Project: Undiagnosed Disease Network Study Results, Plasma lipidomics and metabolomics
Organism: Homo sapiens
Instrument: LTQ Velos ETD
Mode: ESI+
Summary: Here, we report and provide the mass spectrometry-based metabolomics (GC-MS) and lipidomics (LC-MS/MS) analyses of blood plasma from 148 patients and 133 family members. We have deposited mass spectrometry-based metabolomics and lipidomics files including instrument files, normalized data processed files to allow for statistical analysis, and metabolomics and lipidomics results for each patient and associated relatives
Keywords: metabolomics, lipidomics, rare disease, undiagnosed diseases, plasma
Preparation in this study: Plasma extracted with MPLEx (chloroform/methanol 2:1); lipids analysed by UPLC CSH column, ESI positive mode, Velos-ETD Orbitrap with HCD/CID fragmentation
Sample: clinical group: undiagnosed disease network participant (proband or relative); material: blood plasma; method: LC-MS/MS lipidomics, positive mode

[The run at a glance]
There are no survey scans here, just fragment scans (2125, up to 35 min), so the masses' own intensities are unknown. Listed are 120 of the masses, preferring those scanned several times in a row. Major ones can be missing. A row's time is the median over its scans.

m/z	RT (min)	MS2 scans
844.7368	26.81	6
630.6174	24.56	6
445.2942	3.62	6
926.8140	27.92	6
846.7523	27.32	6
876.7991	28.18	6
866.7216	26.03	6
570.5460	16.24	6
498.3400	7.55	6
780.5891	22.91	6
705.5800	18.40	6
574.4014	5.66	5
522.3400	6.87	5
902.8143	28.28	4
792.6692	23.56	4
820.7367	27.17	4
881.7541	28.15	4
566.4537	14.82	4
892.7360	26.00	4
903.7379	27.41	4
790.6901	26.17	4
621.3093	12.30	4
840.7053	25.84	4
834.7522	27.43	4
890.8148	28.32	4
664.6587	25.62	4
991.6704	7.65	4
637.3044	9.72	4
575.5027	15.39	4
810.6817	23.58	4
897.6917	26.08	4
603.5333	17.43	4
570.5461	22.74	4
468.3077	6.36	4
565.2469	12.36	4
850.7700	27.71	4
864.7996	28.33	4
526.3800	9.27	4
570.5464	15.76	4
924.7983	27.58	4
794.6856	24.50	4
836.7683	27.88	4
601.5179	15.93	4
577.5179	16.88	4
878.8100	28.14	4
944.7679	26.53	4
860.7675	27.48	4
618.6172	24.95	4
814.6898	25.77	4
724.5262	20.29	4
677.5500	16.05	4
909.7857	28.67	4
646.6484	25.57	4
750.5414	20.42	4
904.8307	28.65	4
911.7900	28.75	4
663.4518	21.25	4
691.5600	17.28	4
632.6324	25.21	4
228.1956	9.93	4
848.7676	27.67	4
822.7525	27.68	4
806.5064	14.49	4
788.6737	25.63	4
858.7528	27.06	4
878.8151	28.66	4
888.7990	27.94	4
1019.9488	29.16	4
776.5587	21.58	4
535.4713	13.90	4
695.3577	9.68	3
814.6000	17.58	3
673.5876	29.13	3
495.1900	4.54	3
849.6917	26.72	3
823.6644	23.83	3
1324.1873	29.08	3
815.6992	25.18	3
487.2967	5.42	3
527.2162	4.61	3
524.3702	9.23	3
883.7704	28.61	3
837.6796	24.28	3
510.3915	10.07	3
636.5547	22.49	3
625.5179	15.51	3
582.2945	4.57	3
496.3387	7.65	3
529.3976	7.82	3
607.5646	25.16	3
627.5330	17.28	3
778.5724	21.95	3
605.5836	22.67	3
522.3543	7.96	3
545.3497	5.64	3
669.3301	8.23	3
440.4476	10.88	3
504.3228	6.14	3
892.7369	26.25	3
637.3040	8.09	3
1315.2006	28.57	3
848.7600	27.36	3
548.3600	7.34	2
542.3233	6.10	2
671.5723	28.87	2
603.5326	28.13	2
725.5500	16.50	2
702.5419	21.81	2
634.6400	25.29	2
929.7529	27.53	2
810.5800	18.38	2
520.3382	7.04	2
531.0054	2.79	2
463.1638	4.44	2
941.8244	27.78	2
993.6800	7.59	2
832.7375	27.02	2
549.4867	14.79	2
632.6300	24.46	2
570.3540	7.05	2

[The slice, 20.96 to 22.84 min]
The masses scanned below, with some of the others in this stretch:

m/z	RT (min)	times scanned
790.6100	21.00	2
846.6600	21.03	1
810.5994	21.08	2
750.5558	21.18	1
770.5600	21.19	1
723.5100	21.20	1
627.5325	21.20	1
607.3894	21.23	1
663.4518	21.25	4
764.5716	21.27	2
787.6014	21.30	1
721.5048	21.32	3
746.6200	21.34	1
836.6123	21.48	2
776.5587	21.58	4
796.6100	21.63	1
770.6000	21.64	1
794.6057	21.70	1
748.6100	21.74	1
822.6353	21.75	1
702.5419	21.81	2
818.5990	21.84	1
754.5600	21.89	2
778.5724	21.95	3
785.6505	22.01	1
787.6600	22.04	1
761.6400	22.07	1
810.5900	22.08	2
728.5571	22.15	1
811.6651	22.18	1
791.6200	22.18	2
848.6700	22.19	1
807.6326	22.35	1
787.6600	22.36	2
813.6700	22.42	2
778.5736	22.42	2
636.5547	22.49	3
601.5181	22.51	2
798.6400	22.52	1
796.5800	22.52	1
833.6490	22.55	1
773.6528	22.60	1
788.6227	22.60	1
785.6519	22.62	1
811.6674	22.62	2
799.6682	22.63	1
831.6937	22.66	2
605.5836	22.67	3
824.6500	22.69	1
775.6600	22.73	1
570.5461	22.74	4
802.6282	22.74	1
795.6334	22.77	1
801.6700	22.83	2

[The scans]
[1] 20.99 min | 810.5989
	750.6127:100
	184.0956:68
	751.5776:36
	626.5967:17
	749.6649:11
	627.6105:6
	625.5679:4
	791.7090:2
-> Likely formula C46H84NO8P ([M+H]+, ion C46H85NO8P+). Likely class: Glycerophospholipids.

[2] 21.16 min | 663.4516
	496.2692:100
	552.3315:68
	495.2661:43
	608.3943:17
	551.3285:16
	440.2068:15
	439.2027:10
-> [M+H]+ of C42H63O4P, probably Tris(2,4-di-tert-butylphenyl)phosphate, CC(C)(C)c1ccc(OP(=O)(Oc2ccc(C(C)(C)C)cc2C(C)(C)C)Oc2ccc(C(C)(C)C)cc2C(C)(C)C)c(C(C)(C)C)c1.

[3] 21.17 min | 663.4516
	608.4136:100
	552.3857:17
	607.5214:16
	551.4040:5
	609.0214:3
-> [M+H]+ of C42H63O4P, probably Tris(2,4-di-tert-butylphenyl)phosphate, CC(C)(C)c1ccc(OP(=O)(Oc2ccc(C(C)(C)C)cc2C(C)(C)C)Oc2ccc(C(C)(C)C)cc2C(C)(C)C)c(C(C)(C)C)c1. Likely class: Organic phosphoric acids and derivatives. This scan alone may not settle the call.
Chance of each structure for C42H63O4P [M+H]+: Tris(2,4-di-tert-butylphenyl)phosphate, CC(C)(C)c1ccc(OP(=O)(Oc2ccc(C(C)(C)C)cc2C(C)(C)C)Oc2ccc(C(C)(C)C)cc2C(C)(C)C)c(C(C)(C)C)c1 0.78; something else 0.22

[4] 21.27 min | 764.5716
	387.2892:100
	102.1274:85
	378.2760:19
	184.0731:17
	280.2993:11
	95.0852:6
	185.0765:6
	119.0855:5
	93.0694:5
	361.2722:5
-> Low-mass fragments fit 119.0855 C9H11+, 102.1274 C6H16N+, 95.0852 C7H11+, 93.0694 C7H9+. Formula: undetermined. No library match.

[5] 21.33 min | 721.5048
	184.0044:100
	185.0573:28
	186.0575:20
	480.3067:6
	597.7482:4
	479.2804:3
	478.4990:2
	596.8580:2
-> Ion formula probably C38H73O12+. This scan alone may not settle the call. Much of the strong signal is not assigned to this ion.

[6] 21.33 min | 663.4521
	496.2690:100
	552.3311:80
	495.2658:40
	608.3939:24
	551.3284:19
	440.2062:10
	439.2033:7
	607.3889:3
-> [M+H]+ of C42H63O4P, probably Tris(2,4-di-tert-butylphenyl)phosphate, CC(C)(C)c1ccc(OP(=O)(Oc2ccc(C(C)(C)C)cc2C(C)(C)C)Oc2ccc(C(C)(C)C)cc2C(C)(C)C)c(C(C)(C)C)c1.

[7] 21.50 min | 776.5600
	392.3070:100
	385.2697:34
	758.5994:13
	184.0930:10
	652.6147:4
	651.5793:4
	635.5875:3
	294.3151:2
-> Ion formula probably C45H79NO7P+.
Annotated peaks: m/z 385.2697 C18H42O6P+

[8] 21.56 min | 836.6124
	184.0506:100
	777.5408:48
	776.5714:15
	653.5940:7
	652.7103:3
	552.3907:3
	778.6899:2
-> Ion formula probably C46H88NNaO8P+.
Annotated peaks: m/z 776.5714 C44H82NaO7P+•; m/z 777.5408 C43H79NaO8P+ (C3H9N lost)

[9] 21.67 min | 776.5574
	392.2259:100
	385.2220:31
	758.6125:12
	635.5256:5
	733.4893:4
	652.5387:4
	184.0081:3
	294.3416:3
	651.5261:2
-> Composition C45H79NO7P+; not identified further. This scan alone may not settle the call.

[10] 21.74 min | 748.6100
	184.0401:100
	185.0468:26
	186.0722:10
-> Ion formula probably C42H85NO7P+. The selected precursor is its M+2 isotope peak.

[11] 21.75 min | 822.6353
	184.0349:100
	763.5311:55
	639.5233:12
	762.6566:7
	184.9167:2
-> Ion formula probably C48H89NO7P+. This scan alone may not settle the call.

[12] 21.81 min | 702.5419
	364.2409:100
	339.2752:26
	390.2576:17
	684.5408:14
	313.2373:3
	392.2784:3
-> Tentatively the lipid PE 34:0 (C39H78NO8P, [M+H-H2O]+). This scan alone may not settle the call.

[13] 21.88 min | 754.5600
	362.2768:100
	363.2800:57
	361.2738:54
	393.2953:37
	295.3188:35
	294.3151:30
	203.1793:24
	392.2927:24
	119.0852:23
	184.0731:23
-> Low-mass fragments fit 119.0852 C9H11+. Formula: undetermined. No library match.

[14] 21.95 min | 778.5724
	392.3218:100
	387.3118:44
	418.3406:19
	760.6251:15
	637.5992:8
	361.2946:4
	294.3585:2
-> Ion formula probably C45H81NO7P+. This scan alone may not settle the call.

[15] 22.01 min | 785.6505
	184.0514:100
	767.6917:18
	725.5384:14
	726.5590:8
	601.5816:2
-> Likely the lipid SM 40:2;O2 (C45H89N2O6P, [M+H]+).

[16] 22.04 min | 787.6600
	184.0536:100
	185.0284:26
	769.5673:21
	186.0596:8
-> Ion formula probably C45H90N2O6P+. The selected precursor is its M+2 isotope peak.

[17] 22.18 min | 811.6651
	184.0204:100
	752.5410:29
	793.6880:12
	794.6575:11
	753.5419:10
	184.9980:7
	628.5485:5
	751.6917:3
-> Ion formula probably C47H92N2O6P+. This scan alone may not settle the call. Much of the strong signal is not assigned to this ion.

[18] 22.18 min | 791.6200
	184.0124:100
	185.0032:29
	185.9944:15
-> Ion formula probably C47H84NO8+. The selected precursor is its M+1 isotope peak.

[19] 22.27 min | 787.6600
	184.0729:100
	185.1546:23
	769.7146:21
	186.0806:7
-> Tentatively the lipid SM 40:2;O2 (C45H89N2O6P, [M+H]+). The selected precursor is its M+2 isotope peak.

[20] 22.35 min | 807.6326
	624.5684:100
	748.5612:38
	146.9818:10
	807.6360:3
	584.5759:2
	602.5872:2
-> Tentatively the lipid SM 40:2;O2 (C45H89N2O6P, [M+Na]+).
Annotated peaks: m/z 146.9818 C2H5NaO4P+; m/z 748.5612 C42H80NNaO6P+ (C3H9N lost); m/z 807.6360 precursor

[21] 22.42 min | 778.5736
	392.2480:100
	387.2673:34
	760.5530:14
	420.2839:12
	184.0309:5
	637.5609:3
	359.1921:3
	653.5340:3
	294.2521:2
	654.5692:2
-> Ion formula probably C45H81NO7P+. This scan alone may not settle the call.
Annotated peaks: m/z 387.2673 C28H35O+

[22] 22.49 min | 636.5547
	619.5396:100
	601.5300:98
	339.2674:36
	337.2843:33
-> Ion formula probably C39H74NO5+. Much of the strong signal is not assigned to this ion.

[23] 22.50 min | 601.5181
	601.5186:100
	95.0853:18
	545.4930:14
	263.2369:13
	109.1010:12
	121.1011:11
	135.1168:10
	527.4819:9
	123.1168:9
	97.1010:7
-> Ion formula probably C39H69O4+.
Annotated peaks: m/z 95.0853 C7H11+; m/z 97.1010 C7H13+; m/z 109.1010 C8H13+; m/z 121.1011 C9H13+; m/z 123.1168 C9H15+; m/z 135.1168 C10H15+; m/z 263.2369 C18H31O+; m/z 527.4819 C36H63O2+ (C3H6O2 lost); m/z 545.4930 C36H65O3+ (C3H4O lost); m/z 601.5186 precursor

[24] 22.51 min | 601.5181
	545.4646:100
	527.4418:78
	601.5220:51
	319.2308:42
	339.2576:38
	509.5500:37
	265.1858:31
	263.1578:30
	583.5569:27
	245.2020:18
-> Ion formula probably C39H69O4+. This scan alone may not settle the call. Much of the strong signal is not assigned to this ion.

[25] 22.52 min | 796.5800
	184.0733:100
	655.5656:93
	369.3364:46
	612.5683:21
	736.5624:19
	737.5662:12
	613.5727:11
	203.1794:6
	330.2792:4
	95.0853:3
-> Composition C45H83NO8P+; not identified further. Likely class: Glycerophospholipids.
Annotated peaks: m/z 184.0733 C5H15NO4P+; m/z 203.1794 C15H23+; m/z 330.2792 C22H36NO+; m/z 369.3364 C23H45O3+; m/z 655.5656 C43H75O4+ (C2H8NO4P lost); m/z 736.5624 C43H79NO6P+ (C2H4O2 lost)

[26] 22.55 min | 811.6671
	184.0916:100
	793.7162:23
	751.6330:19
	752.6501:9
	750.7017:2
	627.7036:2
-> Ion formula probably C47H92N2O6P+. This scan alone may not settle the call. Much of the strong signal is not assigned to this ion.

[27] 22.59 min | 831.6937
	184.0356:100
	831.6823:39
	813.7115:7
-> Ion formula probably C47H96N2O7P+. This scan alone may not settle the call.

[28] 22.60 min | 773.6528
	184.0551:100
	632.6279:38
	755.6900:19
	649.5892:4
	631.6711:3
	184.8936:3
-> Ion formula probably C44H90N2O6P+. This scan alone may not settle the call. Much of the strong signal is not assigned to this ion.

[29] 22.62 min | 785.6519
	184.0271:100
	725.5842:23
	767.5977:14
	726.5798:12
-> Ion formula probably C45H90N2O6P+.

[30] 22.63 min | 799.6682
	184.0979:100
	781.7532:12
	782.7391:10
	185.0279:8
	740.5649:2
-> Likely the lipid SM 41:2;O2 (C46H91N2O6P, [M+H]+). This scan alone may not settle the call.

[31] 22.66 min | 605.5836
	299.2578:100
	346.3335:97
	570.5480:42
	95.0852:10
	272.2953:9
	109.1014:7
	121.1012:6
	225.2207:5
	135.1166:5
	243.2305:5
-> Likely inorganic or metal-containing ion. This scan alone may not settle the call.

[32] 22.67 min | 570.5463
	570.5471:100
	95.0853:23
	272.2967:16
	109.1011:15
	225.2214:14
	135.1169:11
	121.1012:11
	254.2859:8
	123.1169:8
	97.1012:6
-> Low-mass fragments fit 135.1169 C10H15+, 123.1169 C9H15+, 121.1012 C9H13+, 109.1011 C8H13+, 97.1012 C7H13+, 95.0853 C7H11+. Formula: undetermined. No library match.

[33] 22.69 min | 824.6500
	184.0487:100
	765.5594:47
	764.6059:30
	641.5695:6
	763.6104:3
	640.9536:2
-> Ion formula probably C48H91NO7P+. This scan alone may not settle the call.
Annotated peaks: m/z 764.6059 C46H85O6P+•

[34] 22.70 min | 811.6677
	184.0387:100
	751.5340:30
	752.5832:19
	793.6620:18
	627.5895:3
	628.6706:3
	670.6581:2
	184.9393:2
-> Likely the lipid SM 42:3;O2 (C47H91N2O6P, [M+H]+). This scan alone may not settle the call.
Annotated peaks: m/z 184.0387 C11H6NO2+

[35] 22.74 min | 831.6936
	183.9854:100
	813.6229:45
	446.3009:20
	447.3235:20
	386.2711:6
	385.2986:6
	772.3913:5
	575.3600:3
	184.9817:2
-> Ion formula probably C47H96N2O7P+. This scan alone may not settle the call. Much of the strong signal is not assigned to this ion.

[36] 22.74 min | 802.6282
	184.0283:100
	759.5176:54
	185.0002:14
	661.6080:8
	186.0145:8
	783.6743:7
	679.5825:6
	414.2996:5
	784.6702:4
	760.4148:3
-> Ion formula probably C45H89NO8P+. This scan alone may not settle the call.
Annotated peaks: m/z 184.0283 C8H9O3P+•; m/z 185.0002 C7H6O4P+; m/z 414.2996 C26H40NO3+

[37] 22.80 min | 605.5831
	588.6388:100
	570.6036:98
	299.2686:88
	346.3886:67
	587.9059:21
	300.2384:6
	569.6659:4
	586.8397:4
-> Likely inorganic or metal-containing ion.

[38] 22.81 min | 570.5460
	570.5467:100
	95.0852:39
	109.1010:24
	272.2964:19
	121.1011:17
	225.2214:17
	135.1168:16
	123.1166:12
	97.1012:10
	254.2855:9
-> Low-mass fragments fit 135.1168 C10H15+, 123.1166 C9H15+, 121.1011 C9H13+, 109.1010 C8H13+, 97.1012 C7H13+, 95.0852 C7H11+. Formula: undetermined. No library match.

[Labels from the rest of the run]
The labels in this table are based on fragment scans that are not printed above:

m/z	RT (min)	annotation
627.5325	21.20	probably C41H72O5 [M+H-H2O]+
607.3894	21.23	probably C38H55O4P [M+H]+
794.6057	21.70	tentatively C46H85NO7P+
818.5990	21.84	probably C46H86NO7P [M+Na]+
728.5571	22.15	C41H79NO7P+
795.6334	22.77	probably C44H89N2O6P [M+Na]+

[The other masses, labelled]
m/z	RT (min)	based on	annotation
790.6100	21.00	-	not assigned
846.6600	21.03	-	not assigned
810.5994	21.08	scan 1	probably C46H84NO8P [M+H]+
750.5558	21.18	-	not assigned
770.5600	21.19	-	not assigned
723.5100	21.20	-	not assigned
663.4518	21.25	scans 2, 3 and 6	likely Tris(2,4-di-tert-butylphenyl)phosphate, C42H63O4P [M+H]+, usually a lab contaminant
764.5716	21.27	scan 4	not assigned
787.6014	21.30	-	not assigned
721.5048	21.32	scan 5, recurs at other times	tentatively C38H73O12+ (the spectrum may be mixed) (perhaps background, or a peak's tail)
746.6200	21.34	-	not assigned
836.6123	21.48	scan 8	tentatively C46H88NNaO8P+
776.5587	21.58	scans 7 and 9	tentatively C45H79NO7P+
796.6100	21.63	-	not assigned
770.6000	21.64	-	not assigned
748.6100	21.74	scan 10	perhaps an isotope peak of C42H85NO7P+
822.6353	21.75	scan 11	tentatively C48H89NO7P+
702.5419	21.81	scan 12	tentatively PE 34:0, C39H78NO8P [M+H-H2O]+
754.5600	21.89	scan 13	not assigned
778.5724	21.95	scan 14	tentatively C45H81NO7P+
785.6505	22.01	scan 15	likely SM 40:2;O2, C45H89N2O6P [M+H]+
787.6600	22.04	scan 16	perhaps an isotope peak of C45H90N2O6P+
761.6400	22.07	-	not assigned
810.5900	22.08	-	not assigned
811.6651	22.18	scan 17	tentatively C47H92N2O6P+ (the spectrum may be mixed)
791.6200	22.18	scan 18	perhaps an isotope peak of C47H84NO8+
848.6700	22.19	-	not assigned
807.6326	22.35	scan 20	tentatively SM 40:2;O2, C45H89N2O6P [M+Na]+
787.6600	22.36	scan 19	perhaps an isotope peak of C45H90N2O6P+
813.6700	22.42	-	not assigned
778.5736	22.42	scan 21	tentatively C45H81NO7P+
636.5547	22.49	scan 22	tentatively C39H74NO5+ (the spectrum may be mixed)
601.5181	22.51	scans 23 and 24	tentatively C39H69O4+
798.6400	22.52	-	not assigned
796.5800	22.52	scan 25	C45H83NO8P+
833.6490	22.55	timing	probably [M+Na]+ of the molecule that gives 811.6674 (likely SM 42:3;O2)
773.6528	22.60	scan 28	tentatively C44H90N2O6P+ (the spectrum may be mixed)
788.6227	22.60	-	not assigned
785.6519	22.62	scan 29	tentatively C45H90N2O6P+
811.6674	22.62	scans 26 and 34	likely SM 42:3;O2, C47H91N2O6P [M+H]+
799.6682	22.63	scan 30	likely SM 41:2;O2, C46H91N2O6P [M+H]+
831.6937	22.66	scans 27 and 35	tentatively C47H96N2O7P+
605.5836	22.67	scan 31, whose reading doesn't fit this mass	not assigned
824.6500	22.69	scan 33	tentatively C48H91NO7P+
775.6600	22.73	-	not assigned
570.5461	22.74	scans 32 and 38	not assigned
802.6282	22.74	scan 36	tentatively C45H89NO8P+
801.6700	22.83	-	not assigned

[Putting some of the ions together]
- At 22.62 min, 2 masses probably come from one molecule, likely SM 42:3;O2 (C47H91N2O6P): 811.6674 [M+H]+ and 833.6490 [M+Na]+.